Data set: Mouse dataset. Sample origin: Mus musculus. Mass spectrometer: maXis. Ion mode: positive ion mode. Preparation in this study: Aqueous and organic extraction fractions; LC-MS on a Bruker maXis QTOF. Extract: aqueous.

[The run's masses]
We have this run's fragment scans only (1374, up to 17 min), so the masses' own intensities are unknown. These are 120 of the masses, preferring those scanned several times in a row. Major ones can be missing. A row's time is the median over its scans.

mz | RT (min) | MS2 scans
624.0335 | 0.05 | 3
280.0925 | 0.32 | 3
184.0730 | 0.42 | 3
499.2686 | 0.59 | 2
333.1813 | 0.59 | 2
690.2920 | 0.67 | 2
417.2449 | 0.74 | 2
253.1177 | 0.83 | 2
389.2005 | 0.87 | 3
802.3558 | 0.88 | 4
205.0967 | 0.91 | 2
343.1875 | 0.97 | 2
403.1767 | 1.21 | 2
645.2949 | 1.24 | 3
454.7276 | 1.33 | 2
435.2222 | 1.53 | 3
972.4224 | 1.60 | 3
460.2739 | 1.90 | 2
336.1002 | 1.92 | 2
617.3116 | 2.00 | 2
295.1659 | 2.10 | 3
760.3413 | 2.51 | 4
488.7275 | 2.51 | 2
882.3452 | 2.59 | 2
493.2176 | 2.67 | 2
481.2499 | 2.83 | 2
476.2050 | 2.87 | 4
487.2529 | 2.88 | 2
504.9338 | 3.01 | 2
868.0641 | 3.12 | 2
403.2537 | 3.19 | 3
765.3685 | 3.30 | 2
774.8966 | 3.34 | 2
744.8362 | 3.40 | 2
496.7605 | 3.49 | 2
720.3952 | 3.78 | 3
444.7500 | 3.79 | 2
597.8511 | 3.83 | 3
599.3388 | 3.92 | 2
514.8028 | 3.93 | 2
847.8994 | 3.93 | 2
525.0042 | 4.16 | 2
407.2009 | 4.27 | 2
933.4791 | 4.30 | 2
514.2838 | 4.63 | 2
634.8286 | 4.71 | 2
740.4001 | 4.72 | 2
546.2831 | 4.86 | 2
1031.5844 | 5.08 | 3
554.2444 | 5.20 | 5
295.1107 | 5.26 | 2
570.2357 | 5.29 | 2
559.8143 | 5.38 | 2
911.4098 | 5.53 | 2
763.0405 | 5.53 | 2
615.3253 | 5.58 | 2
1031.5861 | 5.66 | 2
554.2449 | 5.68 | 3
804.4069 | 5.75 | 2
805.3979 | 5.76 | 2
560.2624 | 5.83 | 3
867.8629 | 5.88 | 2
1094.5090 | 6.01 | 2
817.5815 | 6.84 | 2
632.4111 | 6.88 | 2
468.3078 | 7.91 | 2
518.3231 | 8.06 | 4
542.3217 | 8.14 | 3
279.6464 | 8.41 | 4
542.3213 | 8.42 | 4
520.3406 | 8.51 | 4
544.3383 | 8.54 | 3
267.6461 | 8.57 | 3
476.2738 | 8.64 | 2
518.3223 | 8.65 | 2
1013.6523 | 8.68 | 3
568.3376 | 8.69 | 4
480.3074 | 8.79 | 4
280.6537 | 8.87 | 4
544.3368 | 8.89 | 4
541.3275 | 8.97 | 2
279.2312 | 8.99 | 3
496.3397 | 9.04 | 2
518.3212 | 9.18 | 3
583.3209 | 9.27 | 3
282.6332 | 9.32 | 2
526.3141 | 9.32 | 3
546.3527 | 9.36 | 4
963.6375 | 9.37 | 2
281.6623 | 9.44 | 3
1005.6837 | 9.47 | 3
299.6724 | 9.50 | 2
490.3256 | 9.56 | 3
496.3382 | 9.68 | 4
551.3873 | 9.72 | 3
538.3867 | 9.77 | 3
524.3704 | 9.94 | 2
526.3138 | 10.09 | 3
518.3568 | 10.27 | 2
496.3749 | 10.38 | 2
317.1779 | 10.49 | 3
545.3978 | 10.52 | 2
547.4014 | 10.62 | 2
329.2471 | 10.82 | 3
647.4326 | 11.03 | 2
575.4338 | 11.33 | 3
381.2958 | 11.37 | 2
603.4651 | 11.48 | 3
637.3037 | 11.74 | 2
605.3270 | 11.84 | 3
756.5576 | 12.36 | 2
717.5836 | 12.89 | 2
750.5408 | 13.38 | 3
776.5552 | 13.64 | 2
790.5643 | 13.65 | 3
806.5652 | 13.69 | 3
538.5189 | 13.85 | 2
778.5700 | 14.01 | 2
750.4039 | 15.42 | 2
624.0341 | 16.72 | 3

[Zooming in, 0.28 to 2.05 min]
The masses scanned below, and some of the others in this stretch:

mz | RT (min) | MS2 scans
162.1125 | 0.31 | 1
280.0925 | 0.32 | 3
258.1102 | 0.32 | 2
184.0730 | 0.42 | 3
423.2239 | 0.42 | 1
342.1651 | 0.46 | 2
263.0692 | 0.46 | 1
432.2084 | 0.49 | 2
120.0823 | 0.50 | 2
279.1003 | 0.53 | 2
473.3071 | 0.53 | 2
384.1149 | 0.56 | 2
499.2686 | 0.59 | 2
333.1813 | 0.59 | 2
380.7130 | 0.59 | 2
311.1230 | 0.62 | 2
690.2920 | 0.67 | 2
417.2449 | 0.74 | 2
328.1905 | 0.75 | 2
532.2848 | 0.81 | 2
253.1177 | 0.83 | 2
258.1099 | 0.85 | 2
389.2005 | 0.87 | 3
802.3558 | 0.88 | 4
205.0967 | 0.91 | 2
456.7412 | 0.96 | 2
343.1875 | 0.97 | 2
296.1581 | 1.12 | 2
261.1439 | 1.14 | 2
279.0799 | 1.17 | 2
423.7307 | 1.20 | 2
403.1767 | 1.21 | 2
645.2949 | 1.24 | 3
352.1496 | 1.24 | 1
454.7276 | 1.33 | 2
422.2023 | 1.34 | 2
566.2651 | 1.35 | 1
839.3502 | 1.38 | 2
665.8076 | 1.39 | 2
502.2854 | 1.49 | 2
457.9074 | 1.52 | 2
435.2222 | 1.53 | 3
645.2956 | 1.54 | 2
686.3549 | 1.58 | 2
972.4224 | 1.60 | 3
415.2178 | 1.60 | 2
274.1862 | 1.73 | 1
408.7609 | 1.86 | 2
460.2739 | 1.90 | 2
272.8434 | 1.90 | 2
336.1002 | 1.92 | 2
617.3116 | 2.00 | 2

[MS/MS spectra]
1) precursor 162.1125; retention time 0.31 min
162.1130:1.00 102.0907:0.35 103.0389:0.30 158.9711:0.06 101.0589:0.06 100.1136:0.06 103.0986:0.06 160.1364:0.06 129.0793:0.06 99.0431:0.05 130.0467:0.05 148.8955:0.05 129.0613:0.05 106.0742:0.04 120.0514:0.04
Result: Ion formula C7H16NO3+; adduct and structure open. Likely class: Organonitrogen compounds.
Peaks: 99.0431: C5H7O2+; 101.0589: C5H9O2+; 102.0907: C5H12NO+; 103.0389: C4H7O3+; 162.1130: C7H16NO3+ (precursor)

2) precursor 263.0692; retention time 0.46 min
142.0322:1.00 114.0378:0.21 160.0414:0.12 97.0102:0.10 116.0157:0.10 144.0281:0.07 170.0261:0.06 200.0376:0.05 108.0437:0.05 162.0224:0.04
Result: C9H15N2O5S+; most likely C9H14N2O5S as [M+H]+. No structure assigned. Likely class: Carboxylic acids and derivatives.
Peaks: 97.0102: C5H5S+; 108.0437: C6H6NO+; 114.0378: C5H8NS+; 116.0157: C4H6NOS+; 142.0322: C6H8NOS+; 144.0281: C5H6NO4+; 160.0414: C6H10NO2S+; 162.0224: C5H8NO3S+; 170.0261: C7H8NO2S+; 200.0376: C8H10NO3S+

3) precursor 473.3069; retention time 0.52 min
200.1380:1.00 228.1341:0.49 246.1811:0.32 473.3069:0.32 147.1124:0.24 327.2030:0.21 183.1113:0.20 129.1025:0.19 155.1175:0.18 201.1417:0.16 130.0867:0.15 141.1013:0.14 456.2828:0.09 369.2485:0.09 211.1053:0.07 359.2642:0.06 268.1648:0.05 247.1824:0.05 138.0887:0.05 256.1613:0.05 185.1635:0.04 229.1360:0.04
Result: C21H41N6O6+; most likely C21H40N6O6 as [M+H]+. No structure assigned. Likely class: Polypeptides.
Chance of each structure for C21H40N6O6 [M+H]+: CC(C)CC(NC(=O)C(N)CC(N)=O)C(=O)NC(C(=O)NC(CCCCN)C(=O)O)C(C)C (in silico) 8%; CCC(C)C(NC(=O)C(N)CC(N)=O)C(=O)NC(C(=O)NC(CCCCN)C(=O)O)C(C)C (in silico) 6%; something else 86%
Peaks: 130.0867: C6H12NO2+; 141.1013: C7H13N2O+; 147.1124: C6H15N2O2+; 155.1175: C8H15N2O+; 183.1113: C7H13N5O+•; 228.1341: C10H18N3O3+; 246.1811: C11H24N3O3+; 256.1613: C7H22N5O5+; 268.1648: C13H22N3O3+; 327.2030: C15H27N4O4+; 359.2642: C17H35N4O4+; 369.2485: C18H33N4O4+; 456.2828: C21H38N5O6+; 473.3069: C21H41N6O6+ (precursor)

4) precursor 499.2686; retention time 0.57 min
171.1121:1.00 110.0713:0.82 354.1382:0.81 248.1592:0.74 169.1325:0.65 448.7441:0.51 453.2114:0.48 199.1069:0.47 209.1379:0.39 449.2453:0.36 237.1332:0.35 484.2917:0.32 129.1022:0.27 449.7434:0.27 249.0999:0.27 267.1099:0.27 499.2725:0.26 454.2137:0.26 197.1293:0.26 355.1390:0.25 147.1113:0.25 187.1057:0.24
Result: Unassigned.

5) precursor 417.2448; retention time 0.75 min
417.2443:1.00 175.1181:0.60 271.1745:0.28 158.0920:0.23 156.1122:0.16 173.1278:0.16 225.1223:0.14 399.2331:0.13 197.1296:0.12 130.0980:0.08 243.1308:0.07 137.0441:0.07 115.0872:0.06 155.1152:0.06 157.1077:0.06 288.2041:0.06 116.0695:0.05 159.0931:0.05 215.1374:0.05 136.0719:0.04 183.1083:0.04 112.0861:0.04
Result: C17H33N6O6+; most likely C17H32N6O6 as [M+H]+. No structure assigned. Likely class: Polypeptides.
Peaks: 112.0861: C5H10N3+; 115.0872: C5H11N2O+; 116.0695: C5H10NO2+; 130.0980: C5H12N3O+; 136.0719: C3H10N3O3+; 137.0441: C4H9O5+; 156.1122: C7H14N3O+; 157.1077: C6H13N4O+; 158.0920: C6H12N3O2+; 173.1278: C8H17N2O2+; 175.1181: C6H15N4O2+; 183.1083: C4H15N4O4+; 225.1223: C11H17N2O3+; 243.1308: C6H19N4O6+; 271.1745: C12H23N4O3+; 399.2331: C17H31N6O5+; 417.2443: C17H33N6O6+ (precursor)

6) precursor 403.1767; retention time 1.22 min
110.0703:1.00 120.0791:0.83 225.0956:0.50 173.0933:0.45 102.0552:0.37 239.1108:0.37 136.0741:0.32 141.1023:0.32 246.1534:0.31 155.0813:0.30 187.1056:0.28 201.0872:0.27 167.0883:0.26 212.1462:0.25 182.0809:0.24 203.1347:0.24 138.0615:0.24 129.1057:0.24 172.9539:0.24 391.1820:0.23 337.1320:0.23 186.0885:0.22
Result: Small ions: 155.0813 C7H11N2O2+, 141.1023 C7H13N2O+, 110.0703 C5H8N3+, 102.0552 C4H8NO2+. Possible markers: 110.0703 (histidine immonium).

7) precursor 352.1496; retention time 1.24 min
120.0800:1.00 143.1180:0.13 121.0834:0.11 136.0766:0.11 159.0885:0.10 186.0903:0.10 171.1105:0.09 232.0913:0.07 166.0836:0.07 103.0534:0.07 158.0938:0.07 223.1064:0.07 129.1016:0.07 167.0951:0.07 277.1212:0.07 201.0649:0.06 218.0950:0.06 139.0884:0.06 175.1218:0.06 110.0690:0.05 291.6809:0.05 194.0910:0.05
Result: Small ions: 143.1180 C7H15N2O+, 103.0534 C8H7+.

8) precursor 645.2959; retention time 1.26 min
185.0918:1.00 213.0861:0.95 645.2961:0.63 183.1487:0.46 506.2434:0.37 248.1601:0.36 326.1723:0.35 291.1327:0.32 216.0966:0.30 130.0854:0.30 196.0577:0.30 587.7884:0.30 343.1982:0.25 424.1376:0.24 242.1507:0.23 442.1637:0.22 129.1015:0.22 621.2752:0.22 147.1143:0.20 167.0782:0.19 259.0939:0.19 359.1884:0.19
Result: Unassigned.

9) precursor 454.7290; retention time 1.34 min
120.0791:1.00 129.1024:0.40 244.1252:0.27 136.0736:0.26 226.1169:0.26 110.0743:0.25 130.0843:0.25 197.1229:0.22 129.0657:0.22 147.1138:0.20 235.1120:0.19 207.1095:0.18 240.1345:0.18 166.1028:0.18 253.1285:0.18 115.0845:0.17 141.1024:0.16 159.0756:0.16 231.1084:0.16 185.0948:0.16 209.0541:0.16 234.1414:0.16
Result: Small ions: 159.0756 C6H11N2O3+, 141.1024 C7H13N2O+, 129.0657 C5H9N2O2+.

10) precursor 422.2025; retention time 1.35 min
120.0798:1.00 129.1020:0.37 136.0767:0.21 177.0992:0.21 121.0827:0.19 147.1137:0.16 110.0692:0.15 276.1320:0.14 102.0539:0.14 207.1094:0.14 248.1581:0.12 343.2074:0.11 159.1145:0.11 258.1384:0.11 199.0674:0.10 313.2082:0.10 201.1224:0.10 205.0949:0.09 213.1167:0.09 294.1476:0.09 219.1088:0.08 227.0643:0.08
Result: Small ions: 102.0539 C4H8NO2+.

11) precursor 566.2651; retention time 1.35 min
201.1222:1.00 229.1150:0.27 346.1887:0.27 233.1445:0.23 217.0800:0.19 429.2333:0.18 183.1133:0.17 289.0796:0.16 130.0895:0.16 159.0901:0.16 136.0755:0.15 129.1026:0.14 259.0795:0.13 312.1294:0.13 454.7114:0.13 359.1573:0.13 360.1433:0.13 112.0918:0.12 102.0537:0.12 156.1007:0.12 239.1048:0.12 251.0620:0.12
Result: Small ions: 136.0755 C8H10NO+. Possible markers: 136.0755 (tyrosine immonium).

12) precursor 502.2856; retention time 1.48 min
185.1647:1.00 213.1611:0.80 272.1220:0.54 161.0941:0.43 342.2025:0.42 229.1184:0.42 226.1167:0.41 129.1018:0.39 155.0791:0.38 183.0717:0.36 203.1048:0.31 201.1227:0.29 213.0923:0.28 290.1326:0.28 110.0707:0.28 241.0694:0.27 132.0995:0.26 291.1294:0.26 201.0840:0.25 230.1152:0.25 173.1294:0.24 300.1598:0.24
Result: Small ions: 110.0707 C5H8N3+. Possible markers: 110.0707 (histidine immonium).

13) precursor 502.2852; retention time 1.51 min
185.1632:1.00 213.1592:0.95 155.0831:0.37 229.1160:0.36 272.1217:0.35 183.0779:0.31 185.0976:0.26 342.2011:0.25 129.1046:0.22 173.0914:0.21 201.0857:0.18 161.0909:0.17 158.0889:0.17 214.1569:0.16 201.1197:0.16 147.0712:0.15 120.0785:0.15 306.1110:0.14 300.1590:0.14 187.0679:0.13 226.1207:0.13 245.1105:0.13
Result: Small ions: 173.0914 C7H13N2O3+, 161.0909 C6H13N2O3+.

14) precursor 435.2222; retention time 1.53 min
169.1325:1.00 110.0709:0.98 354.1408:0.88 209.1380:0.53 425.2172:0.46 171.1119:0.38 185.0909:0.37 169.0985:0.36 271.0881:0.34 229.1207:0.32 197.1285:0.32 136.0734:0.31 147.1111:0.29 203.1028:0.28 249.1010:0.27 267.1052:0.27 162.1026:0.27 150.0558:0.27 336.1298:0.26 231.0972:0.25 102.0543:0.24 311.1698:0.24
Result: Small ions: 110.0709 C5H8N3+, 102.0543 C4H8NO2+. Possible markers: 110.0709 (histidine immonium).

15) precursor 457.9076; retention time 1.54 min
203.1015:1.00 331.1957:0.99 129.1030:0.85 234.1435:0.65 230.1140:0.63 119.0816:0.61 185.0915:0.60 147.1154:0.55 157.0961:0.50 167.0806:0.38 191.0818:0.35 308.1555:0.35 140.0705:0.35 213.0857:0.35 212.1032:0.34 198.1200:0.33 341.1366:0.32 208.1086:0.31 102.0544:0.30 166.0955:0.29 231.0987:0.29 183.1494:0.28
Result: Small ions: 140.0705 C7H10NO2+, 102.0544 C4H8NO2+.

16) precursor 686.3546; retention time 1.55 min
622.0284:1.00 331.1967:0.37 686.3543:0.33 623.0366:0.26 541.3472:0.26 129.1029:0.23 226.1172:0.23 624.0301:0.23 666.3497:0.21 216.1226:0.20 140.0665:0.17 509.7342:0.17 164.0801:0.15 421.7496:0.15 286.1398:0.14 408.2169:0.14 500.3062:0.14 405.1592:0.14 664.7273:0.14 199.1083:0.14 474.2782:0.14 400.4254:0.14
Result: Mass differences fit HF to 666.3497.

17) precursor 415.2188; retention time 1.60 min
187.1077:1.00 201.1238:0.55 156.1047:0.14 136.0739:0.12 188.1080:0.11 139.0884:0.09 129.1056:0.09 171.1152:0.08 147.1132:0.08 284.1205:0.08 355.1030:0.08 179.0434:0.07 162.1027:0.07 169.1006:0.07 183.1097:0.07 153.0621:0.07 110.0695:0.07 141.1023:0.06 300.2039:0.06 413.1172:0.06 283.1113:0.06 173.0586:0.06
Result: Tentative composition C18H31N4O7+. The call may need more than this one scan.
Peaks: 136.0739: C6H8N4+•; 141.1023: C7H13N2O+; 147.1132: C6H15N2O2+; 162.1027: C9H12N3+; 169.1006: C13H13+; 173.0586: C11H9O2+; 187.1077: C8H15N2O3+; 201.1238: C9H17N2O3+

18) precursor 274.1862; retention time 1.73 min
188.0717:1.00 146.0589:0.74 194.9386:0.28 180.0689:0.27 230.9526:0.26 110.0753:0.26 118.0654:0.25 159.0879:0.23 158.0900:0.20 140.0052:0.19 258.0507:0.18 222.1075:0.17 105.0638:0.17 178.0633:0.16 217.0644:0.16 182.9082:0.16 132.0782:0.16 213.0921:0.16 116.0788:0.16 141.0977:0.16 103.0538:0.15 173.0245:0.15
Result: Unassigned.

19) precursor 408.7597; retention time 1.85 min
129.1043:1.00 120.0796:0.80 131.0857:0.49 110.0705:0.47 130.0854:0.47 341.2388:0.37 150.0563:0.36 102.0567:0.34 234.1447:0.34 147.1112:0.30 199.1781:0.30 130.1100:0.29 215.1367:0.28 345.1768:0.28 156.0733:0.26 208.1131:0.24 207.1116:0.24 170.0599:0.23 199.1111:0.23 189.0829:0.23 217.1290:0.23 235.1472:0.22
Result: Small ions: 131.0857 C10H11+, 110.0705 C5H8N3+. Possible markers: 110.0705 (histidine immonium).

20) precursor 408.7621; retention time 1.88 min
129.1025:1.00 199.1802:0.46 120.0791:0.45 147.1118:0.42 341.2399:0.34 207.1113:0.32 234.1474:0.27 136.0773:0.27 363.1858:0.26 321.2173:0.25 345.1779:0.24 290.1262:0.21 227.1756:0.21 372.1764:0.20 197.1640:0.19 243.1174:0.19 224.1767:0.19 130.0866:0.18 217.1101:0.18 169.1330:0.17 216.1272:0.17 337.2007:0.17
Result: Small ions: 147.1118 C6H15N2O2+, 130.0866 C6H12NO2+.

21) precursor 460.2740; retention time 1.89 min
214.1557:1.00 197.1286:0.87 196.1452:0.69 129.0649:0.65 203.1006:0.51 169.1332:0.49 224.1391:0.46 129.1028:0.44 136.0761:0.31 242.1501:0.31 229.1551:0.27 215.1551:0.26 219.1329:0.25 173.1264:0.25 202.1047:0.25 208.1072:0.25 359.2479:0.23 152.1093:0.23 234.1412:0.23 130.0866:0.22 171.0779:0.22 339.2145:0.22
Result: Small ions: 136.0761 C8H10NO+, 130.0866 C6H12NO2+, 129.0649 C5H9N2O2+. Possible markers: 136.0761 (tyrosine immonium).

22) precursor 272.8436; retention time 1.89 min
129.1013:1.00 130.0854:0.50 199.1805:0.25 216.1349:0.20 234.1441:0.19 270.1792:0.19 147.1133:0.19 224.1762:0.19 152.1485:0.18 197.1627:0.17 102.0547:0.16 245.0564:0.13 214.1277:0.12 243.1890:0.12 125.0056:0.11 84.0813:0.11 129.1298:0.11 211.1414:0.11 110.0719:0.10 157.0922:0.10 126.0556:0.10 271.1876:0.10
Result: No annotation.

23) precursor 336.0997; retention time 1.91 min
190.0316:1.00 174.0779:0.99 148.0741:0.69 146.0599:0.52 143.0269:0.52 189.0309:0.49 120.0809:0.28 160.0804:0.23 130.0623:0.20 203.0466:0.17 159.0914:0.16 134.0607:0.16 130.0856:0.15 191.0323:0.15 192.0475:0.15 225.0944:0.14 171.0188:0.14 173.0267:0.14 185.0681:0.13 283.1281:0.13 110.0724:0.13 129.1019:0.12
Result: C15H18N3O4S+; most likely C15H17N3O4S as [M+H]+. No structure assigned. Likely class: Carboxylic acids and derivatives.
Chance of each structure for C15H17N3O4S [M+H]+: O=C(O)CNC(=O)C1CSC(Cc2c[nH]c3ccc(O)cc23)N1 (in silico) 23%; something else 77%
Peaks: 130.0856: C6H12NO2+; 134.0607: C8H8NO+; 143.0269: C5H7N2OS+; 146.0599: C9H8NO+; 159.0914: C10H11N2+; 173.0267: C7H9O3S+; 174.0779: C10H10N2O+•; 185.0681: C8H11NO4+•; 190.0316: C10H8NOS+; 192.0475: C10H10NOS+; 225.0944: C12H17O2S+

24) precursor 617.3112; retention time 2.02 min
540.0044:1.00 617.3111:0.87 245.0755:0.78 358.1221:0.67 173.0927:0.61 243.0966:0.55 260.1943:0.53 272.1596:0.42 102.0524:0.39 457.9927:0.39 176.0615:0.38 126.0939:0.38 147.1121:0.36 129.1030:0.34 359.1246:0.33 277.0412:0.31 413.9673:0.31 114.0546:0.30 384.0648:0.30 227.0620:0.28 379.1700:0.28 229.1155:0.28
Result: Small ions: 147.1121 C6H15N2O2+, 114.0546 C5H8NO2+.

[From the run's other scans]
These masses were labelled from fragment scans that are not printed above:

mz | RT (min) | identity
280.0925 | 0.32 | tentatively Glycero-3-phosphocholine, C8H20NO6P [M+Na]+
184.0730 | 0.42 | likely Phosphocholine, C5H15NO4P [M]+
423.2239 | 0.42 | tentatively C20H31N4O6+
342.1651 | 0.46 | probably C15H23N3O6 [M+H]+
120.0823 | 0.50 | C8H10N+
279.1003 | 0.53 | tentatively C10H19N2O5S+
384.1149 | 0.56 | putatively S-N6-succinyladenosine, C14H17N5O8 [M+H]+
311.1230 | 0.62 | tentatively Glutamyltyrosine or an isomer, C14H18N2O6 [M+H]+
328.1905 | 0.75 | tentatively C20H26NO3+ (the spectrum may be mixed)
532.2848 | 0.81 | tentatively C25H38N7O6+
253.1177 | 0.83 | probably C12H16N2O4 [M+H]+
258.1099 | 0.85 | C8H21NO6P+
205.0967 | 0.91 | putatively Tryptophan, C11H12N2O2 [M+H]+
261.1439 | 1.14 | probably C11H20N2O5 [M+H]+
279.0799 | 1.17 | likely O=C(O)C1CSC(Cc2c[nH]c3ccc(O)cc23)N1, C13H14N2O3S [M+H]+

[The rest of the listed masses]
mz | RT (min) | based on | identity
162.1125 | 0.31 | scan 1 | C7H16NO3+
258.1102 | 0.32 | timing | probably [M+H]+ of the molecule that gives 280.0925 (tentatively Glycero-3-phosphocholine)
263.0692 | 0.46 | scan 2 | probably C9H14N2O5S [M+H]+
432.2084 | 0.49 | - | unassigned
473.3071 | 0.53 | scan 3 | probably C21H40N6O6 [M+H]+
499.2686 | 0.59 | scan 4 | unassigned
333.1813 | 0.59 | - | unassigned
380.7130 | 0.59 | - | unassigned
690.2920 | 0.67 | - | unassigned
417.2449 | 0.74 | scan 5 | probably C17H32N6O6 [M+H]+
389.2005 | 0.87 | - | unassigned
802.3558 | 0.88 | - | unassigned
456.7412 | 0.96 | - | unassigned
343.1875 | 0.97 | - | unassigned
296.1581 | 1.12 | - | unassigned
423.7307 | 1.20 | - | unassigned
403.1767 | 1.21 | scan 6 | unassigned
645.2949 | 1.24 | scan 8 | unassigned
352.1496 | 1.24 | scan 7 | unassigned
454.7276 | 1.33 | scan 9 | unassigned
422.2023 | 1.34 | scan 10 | unassigned
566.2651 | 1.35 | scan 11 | unassigned
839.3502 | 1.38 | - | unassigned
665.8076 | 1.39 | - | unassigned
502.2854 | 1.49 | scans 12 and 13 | unassigned
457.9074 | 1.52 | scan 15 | unassigned
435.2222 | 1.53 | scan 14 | unassigned
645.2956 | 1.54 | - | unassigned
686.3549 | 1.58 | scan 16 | unassigned
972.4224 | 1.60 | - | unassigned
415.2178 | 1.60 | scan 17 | tentatively C18H31N4O7+
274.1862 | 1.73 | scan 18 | unassigned
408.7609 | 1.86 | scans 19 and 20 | unassigned
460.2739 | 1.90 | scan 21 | unassigned
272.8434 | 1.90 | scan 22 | unassigned
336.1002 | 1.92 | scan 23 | probably C15H17N3O4S [M+H]+
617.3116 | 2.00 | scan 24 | unassigned

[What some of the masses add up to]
- At 0.32 min, 2 masses probably come from one molecule, tentatively Glycero-3-phosphocholine (C8H20NO6P): 280.0925 [M+Na]+ and 258.1102 [M+H]+.